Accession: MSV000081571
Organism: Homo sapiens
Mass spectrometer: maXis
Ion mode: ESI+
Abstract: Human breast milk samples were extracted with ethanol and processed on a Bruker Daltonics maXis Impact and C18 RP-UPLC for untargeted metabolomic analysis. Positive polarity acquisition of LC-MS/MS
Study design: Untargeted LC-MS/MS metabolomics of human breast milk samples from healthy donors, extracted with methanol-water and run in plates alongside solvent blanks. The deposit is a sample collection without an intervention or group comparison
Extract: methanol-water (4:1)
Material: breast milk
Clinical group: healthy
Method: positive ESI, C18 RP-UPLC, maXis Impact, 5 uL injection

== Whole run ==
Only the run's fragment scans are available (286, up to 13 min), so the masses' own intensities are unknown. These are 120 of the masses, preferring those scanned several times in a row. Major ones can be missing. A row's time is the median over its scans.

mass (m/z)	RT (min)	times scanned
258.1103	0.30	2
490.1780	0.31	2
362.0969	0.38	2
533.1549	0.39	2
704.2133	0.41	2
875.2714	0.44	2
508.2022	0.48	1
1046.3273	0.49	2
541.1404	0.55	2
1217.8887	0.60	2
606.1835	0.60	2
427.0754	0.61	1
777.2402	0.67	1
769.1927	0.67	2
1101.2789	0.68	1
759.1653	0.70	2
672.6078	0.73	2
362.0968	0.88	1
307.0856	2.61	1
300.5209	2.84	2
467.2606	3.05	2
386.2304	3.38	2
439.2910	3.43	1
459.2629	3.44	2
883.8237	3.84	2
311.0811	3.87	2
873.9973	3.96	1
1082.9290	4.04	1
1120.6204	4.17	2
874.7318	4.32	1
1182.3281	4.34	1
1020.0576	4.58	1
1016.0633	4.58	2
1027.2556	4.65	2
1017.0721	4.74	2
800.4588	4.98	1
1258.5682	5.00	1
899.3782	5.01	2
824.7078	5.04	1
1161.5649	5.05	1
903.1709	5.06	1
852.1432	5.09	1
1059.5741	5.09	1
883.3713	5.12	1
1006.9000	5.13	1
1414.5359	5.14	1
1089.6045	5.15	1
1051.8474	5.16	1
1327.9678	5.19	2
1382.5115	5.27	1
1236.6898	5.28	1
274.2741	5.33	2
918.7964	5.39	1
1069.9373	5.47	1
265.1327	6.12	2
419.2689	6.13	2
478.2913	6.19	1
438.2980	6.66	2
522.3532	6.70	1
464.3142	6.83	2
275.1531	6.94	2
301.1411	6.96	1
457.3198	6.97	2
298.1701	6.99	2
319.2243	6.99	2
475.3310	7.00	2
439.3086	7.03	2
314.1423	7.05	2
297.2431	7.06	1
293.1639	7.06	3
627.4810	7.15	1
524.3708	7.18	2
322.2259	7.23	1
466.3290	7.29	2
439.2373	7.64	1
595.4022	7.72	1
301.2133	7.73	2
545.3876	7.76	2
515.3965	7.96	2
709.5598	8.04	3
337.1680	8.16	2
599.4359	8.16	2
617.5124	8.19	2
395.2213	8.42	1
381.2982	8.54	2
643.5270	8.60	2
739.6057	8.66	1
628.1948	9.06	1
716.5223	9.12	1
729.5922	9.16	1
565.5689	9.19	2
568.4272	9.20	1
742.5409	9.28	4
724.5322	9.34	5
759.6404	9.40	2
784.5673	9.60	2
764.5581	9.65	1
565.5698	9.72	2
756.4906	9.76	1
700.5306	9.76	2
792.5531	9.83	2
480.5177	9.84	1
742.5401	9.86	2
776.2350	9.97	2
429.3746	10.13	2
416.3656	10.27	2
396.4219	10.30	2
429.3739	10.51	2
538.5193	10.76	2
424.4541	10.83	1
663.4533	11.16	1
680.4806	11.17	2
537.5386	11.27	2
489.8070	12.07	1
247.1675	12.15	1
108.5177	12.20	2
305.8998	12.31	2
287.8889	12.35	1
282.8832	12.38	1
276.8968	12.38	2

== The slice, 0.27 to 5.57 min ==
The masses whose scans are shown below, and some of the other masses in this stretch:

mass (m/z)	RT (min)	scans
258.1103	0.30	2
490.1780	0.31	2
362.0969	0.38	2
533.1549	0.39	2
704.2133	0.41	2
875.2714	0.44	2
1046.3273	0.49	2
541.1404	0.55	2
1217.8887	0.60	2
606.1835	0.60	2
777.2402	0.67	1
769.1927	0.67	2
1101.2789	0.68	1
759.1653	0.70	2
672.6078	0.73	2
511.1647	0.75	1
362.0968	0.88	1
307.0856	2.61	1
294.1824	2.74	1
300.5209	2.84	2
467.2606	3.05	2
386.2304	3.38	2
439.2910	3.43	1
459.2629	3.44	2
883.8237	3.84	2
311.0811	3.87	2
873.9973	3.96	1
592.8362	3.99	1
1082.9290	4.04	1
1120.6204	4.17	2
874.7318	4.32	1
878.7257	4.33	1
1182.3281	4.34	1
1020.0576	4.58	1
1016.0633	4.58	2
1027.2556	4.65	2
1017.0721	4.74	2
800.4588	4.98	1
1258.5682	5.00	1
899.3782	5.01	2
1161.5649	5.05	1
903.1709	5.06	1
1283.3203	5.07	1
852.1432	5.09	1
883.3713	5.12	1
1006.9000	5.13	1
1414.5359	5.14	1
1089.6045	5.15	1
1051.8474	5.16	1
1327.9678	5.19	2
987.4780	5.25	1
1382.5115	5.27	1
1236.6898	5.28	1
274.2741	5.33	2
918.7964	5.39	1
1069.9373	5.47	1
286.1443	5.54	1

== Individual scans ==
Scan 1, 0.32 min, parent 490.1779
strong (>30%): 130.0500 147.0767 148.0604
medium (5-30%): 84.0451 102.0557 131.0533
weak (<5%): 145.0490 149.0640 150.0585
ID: Likely magnesium adduct ion: MgC17H30N4O11+.

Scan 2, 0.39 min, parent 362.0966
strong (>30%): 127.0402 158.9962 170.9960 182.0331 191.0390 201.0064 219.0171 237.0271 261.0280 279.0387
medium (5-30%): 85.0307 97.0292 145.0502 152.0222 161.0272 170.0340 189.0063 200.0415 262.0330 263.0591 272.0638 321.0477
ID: Mass differences fit C6H12O6 to 182.0331. By mass alone: 97.0292 C5H5O2+. Formula: undetermined. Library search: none.

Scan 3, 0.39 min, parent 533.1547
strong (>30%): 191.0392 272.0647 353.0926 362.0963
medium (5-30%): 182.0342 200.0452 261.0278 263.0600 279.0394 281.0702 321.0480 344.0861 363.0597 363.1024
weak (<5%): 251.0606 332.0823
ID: Mass differences fit C6H12O6 to 353.0926. Tentative formulas, best first: C20H29N4O11S+ 0.14. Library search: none.

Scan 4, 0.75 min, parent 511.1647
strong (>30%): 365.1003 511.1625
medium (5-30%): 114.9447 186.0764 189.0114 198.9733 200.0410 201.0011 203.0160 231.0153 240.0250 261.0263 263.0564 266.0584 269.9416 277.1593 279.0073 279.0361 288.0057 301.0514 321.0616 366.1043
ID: Composition C18H32NaO15+; not identified further. This scan alone may not settle the call.

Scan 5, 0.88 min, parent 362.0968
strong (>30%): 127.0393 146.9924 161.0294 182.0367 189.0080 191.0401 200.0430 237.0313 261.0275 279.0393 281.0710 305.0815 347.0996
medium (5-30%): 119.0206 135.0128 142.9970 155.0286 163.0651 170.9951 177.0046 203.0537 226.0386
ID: Mass differences fit C6H10O5 to 200.0430. By mass alone: 142.9970 C5H3O5+, 127.0393 C6H7O3+. Formula: undetermined. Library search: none.

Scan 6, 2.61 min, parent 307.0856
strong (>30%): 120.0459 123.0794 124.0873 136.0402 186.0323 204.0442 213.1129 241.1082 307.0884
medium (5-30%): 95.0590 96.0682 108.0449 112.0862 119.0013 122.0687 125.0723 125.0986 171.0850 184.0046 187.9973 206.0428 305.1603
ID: [M+H]+ of C13H14N4O3S; best candidate, uncertain: Cc1cc(C)nc(NS(=O)(=O)c2ccc(NC=O)cc2)n1.
Peaks:
- 108.0449 = C6H6NO+
- 112.0862 = C5H10N3+
- 123.0794 = C6H9N3+•
- 124.0873 = C6H10N3+
- 136.0402 = C7H6NO2+
- 184.0046 = C5H4N4O2S+•
- 186.0323 = C6H8N3O2S+
- 204.0442 = C6H10N3O3S+
- 213.1129 = C12H13N4+
- 241.1082 = C13H13N4O+
- 307.0884 = C13H15N4O3S+ precursor
Possible structures for C13H14N4O3S [M+H]+ (probability):
- Cc1cc(C)nc(NS(=O)(=O)c2ccc(NC=O)cc2)n1 (70%)
- other (30%)

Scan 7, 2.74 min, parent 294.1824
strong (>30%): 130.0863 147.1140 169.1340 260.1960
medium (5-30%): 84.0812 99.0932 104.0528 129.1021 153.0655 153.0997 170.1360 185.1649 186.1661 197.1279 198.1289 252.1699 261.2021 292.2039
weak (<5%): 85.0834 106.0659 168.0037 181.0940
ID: By mass alone: 169.1340 C9H17N2O+, 130.0863 C6H12NO2+, 84.0812 C5H10N+. Possible markers: 84.0812 (lysine or pipecolate immonium). Formula: undetermined. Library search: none.

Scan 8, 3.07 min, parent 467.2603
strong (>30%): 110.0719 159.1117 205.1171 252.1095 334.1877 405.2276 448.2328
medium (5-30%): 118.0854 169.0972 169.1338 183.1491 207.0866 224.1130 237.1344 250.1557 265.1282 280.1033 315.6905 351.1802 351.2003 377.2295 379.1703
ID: Tentative formulas, best first: C21H35N6O6+ 0.57. The first would be C21H34N6O6 as [M+H]+. Assuming C21H35N6O6+: assigned product ions: 379.1703 C16H23N6O5+, 377.2295 C18H29N6O3+, 351.2003 C12H27N6O6+, 334.1877 C16H24N5O3+, 280.1033 C11H14N5O4+, 265.1282 C12H17N4O3+, 252.1095 C10H14N5O3+, 250.1557 C13H20N3O2+, 183.1491 C10H19N2O+, 169.1338 C9H17N2O+, 169.0972 C8H13N2O2+, 118.0854 C5H12NO2+, 110.0719 C5H8N3+. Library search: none.

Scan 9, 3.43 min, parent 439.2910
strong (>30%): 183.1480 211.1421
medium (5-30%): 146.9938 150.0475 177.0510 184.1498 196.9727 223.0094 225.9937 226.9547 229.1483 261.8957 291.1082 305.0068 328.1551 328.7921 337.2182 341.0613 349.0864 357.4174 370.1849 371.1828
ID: Composition C22H39N4O5+; not identified further. This scan alone may not settle the call.

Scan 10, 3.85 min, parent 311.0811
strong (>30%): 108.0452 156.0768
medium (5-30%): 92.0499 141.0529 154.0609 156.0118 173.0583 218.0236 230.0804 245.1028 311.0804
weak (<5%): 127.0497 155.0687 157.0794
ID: Likely Sulfadimethoxine, COc1cc(NS(=O)(=O)c2ccc(N)cc2)nc(OC)n1 (C12H14N4O4S, [M+H]+). Class: Benzene and substituted derivatives.
Peaks:
- 92.0499 = C6H6N+ (piece *c1ccc(N)cc1)
- 108.0452 = C6H6NO+
- 127.0497 = C5H7N2O2+
- 154.0609 = C6H8N3O2+ (piece *Nc1cc(OC)nc(OC)n1)
- 156.0118 = C6H6NO2S+ (piece *S(=O)(=O)c1ccc(N)cc1)
- 156.0768 = C6H10N3O2+ (piece *Nc1cc(OC)nc(OC)n1)
- 173.0583 = C9H7N3O+•
- 218.0236 = C6H8N3O4S+ (piece *S(=O)(=O)Nc1cc(OC)nc(OC)n1)
- 245.1028 = C12H13N4O2+
- 311.0804 = C12H15N4O4S+ precursor
Possible structures for C12H14N4O4S [M+H]+ (probability):
- Sulfadimethoxine, COc1cc(NS(=O)(=O)c2ccc(N)cc2)nc(OC)n1 (79%)
- sulphamoprine, COc1cc(OC)nc(NS(=O)(=O)c2ccc(N)cc2)n1 (9%)
- Sulfadoxine, COc1ncnc(NS(=O)(=O)c2ccc(N)cc2)c1OC (5%)
- other (7%)

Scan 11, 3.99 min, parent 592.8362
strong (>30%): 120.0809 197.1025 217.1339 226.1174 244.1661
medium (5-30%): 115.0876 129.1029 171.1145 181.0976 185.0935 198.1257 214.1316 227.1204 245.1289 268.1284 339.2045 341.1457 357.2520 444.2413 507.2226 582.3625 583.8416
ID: By mass alone: 129.1029 C6H13N2O+, 120.0809 C8H10N+. Possible markers: 120.0809 (phenylalanine immonium). Formula: undetermined. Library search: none.

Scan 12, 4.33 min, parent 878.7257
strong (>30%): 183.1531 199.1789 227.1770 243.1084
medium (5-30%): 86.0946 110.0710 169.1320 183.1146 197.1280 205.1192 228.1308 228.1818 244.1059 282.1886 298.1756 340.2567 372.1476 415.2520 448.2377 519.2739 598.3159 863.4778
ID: Ion formula probably C56H96NO6+. This scan alone may not settle the call. Some main peaks are unassigned, so the spectrum may be mixed.

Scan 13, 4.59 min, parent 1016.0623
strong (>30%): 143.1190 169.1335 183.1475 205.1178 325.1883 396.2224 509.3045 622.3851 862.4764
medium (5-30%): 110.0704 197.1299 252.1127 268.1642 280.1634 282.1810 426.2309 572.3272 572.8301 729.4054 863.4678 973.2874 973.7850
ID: By mass alone: 110.0704 C5H8N3+. Possible markers: 110.0704 (histidine immonium). Formula: undetermined. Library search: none.

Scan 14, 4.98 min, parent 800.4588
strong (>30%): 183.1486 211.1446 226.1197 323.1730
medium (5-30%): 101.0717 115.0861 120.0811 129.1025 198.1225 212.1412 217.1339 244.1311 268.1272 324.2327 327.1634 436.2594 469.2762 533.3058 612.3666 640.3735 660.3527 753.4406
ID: By mass alone: 129.1025 C6H13N2O+, 120.0811 C8H10N+, 115.0861 C5H11N2O+, 101.0717 C4H9N2O+. Possible markers: 120.0811 (phenylalanine immonium). Formula: undetermined. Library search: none.

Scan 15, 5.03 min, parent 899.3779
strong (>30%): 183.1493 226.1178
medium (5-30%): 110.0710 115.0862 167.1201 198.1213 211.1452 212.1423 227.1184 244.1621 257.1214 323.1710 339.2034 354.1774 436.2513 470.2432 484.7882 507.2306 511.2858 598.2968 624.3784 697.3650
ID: By mass alone: 115.0862 C5H11N2O+, 110.0710 C5H8N3+. Formula: undetermined. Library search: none.

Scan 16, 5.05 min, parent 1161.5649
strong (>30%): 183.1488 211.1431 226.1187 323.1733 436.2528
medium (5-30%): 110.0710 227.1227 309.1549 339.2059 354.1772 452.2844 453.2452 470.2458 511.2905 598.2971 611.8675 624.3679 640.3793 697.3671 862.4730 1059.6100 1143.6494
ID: By mass alone: 110.0710 C5H8N3+. Possible markers: 110.0710 (histidine immonium). Formula: undetermined. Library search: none.

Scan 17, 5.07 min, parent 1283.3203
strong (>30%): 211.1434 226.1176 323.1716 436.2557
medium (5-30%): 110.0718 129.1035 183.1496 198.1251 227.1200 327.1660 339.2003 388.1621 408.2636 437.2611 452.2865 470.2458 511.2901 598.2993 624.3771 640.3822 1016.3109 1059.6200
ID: Formula: undetermined. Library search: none.

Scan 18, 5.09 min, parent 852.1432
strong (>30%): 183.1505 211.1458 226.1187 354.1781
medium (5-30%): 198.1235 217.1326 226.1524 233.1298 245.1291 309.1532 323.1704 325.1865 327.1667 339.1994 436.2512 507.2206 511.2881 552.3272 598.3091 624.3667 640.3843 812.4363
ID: [M+H]+ of C25H40N7O18P3S; best candidate, uncertain: Acetoacetyl-CoA, CC(=O)CC(=O)SCCNC(=O)CCNC(=O)C(O)C(C)(C)COP(=O)(O)OP(=O)(O)OCC1OC(n2cnc3c(N)ncnc32)C(O)C1OP(=O)(O)O.
Peaks:
- 211.1458 = C9H24O3P+
- 226.1524 = C9H18N6O+•
Possible structures for C25H40N7O18P3S [M+H]+ (probability):
- Acetoacetyl-CoA, CC(=O)CC(=O)SCCNC(=O)CCNC(=O)C(O)C(C)(C)COP(=O)(O)OP(=O)(O)OCC1OC(n2cnc3c(N)ncnc32)C(O)C1OP(=O)(O)O (58%)
- other (42%)

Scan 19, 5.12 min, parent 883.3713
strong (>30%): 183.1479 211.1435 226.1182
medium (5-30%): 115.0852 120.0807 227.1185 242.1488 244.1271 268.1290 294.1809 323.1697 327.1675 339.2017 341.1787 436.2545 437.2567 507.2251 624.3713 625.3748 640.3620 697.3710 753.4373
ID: By mass alone: 120.0807 C8H10N+. Possible markers: 120.0807 (phenylalanine immonium). Formula: undetermined. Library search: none.

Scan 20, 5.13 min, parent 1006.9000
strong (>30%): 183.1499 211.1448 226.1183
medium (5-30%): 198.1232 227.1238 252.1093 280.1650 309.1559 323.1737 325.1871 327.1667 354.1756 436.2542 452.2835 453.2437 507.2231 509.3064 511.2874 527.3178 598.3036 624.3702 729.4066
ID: Formula: undetermined. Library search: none.

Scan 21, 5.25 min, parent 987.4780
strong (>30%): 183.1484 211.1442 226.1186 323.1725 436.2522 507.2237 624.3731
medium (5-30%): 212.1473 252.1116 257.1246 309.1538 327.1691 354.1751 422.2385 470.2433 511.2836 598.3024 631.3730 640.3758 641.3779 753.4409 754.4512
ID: Formula: undetermined. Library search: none.

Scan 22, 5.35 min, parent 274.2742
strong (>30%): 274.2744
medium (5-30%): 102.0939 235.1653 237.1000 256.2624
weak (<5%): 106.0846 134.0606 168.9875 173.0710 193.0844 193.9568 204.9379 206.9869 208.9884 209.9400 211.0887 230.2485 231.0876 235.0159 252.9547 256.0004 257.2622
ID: Composition C16H36NO2+; not identified further.

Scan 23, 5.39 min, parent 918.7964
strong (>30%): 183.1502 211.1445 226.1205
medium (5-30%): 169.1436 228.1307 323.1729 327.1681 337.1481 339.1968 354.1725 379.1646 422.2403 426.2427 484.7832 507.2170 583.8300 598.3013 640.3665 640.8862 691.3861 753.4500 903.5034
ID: Formula: undetermined. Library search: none.

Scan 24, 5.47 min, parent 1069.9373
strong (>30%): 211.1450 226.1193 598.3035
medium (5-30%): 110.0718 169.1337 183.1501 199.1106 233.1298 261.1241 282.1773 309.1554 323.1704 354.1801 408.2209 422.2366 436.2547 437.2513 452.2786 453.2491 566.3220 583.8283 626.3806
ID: By mass alone: 169.1337 C9H17N2O+. Formula: undetermined. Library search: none.

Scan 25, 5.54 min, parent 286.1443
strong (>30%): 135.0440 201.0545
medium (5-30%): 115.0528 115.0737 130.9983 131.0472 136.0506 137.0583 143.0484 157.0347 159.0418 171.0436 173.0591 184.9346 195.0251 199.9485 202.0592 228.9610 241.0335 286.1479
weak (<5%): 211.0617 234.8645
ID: Composition C17H20NO3+; not identified further. Class: Benzodioxoles. This scan alone may not settle the call.
Peaks:
- 135.0440 = C8H7O2+
- 143.0484 = C10H7O+
- 171.0436 = C11H7O2+
- 173.0591 = C11H9O2+
- 201.0545 = C12H9O3+

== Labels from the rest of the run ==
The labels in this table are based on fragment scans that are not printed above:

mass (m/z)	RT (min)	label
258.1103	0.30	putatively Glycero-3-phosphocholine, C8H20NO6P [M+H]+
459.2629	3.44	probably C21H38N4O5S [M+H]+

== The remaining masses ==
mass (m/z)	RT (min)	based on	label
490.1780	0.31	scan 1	probably a magnesium adduct ion
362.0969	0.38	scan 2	not assigned
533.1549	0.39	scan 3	not assigned
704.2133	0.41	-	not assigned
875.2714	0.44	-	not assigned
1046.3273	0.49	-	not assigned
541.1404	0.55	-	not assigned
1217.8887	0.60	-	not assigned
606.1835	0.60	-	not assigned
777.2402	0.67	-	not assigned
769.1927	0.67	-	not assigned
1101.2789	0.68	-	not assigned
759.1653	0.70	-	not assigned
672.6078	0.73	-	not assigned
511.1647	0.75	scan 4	probably C18H32NaO15+
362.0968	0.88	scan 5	not assigned
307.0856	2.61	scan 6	tentatively Cc1cc(C)nc(NS(=O)(=O)c2ccc(NC=O)cc2)n1, C13H14N4O3S [M+H]+
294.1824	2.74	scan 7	not assigned
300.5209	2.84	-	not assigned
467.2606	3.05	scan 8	not assigned
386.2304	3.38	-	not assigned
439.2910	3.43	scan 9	probably C22H39N4O5+
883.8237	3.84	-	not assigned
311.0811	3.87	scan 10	likely Sulfadimethoxine, C12H14N4O4S [M+H]+, often an added standard
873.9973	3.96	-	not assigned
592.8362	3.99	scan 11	not assigned
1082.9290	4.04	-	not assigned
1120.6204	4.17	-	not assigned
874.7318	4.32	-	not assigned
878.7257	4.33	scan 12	tentatively C56H96NO6+ (the spectrum may be mixed)
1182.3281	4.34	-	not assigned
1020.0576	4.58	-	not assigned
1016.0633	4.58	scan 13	not assigned
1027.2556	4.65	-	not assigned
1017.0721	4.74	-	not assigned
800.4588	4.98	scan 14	not assigned
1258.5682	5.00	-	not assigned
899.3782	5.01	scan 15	not assigned
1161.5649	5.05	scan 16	not assigned
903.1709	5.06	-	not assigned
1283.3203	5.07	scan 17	not assigned
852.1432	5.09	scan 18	tentatively Acetoacetyl-CoA, C25H40N7O18P3S [M+H]+
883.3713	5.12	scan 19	not assigned
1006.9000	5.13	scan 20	not assigned
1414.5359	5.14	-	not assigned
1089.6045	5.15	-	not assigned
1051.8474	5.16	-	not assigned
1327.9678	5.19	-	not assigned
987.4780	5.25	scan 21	not assigned
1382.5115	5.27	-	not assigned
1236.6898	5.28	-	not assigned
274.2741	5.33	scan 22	probably C16H36NO2+
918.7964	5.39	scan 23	not assigned
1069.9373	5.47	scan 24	not assigned
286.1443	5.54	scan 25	probably C17H20NO3+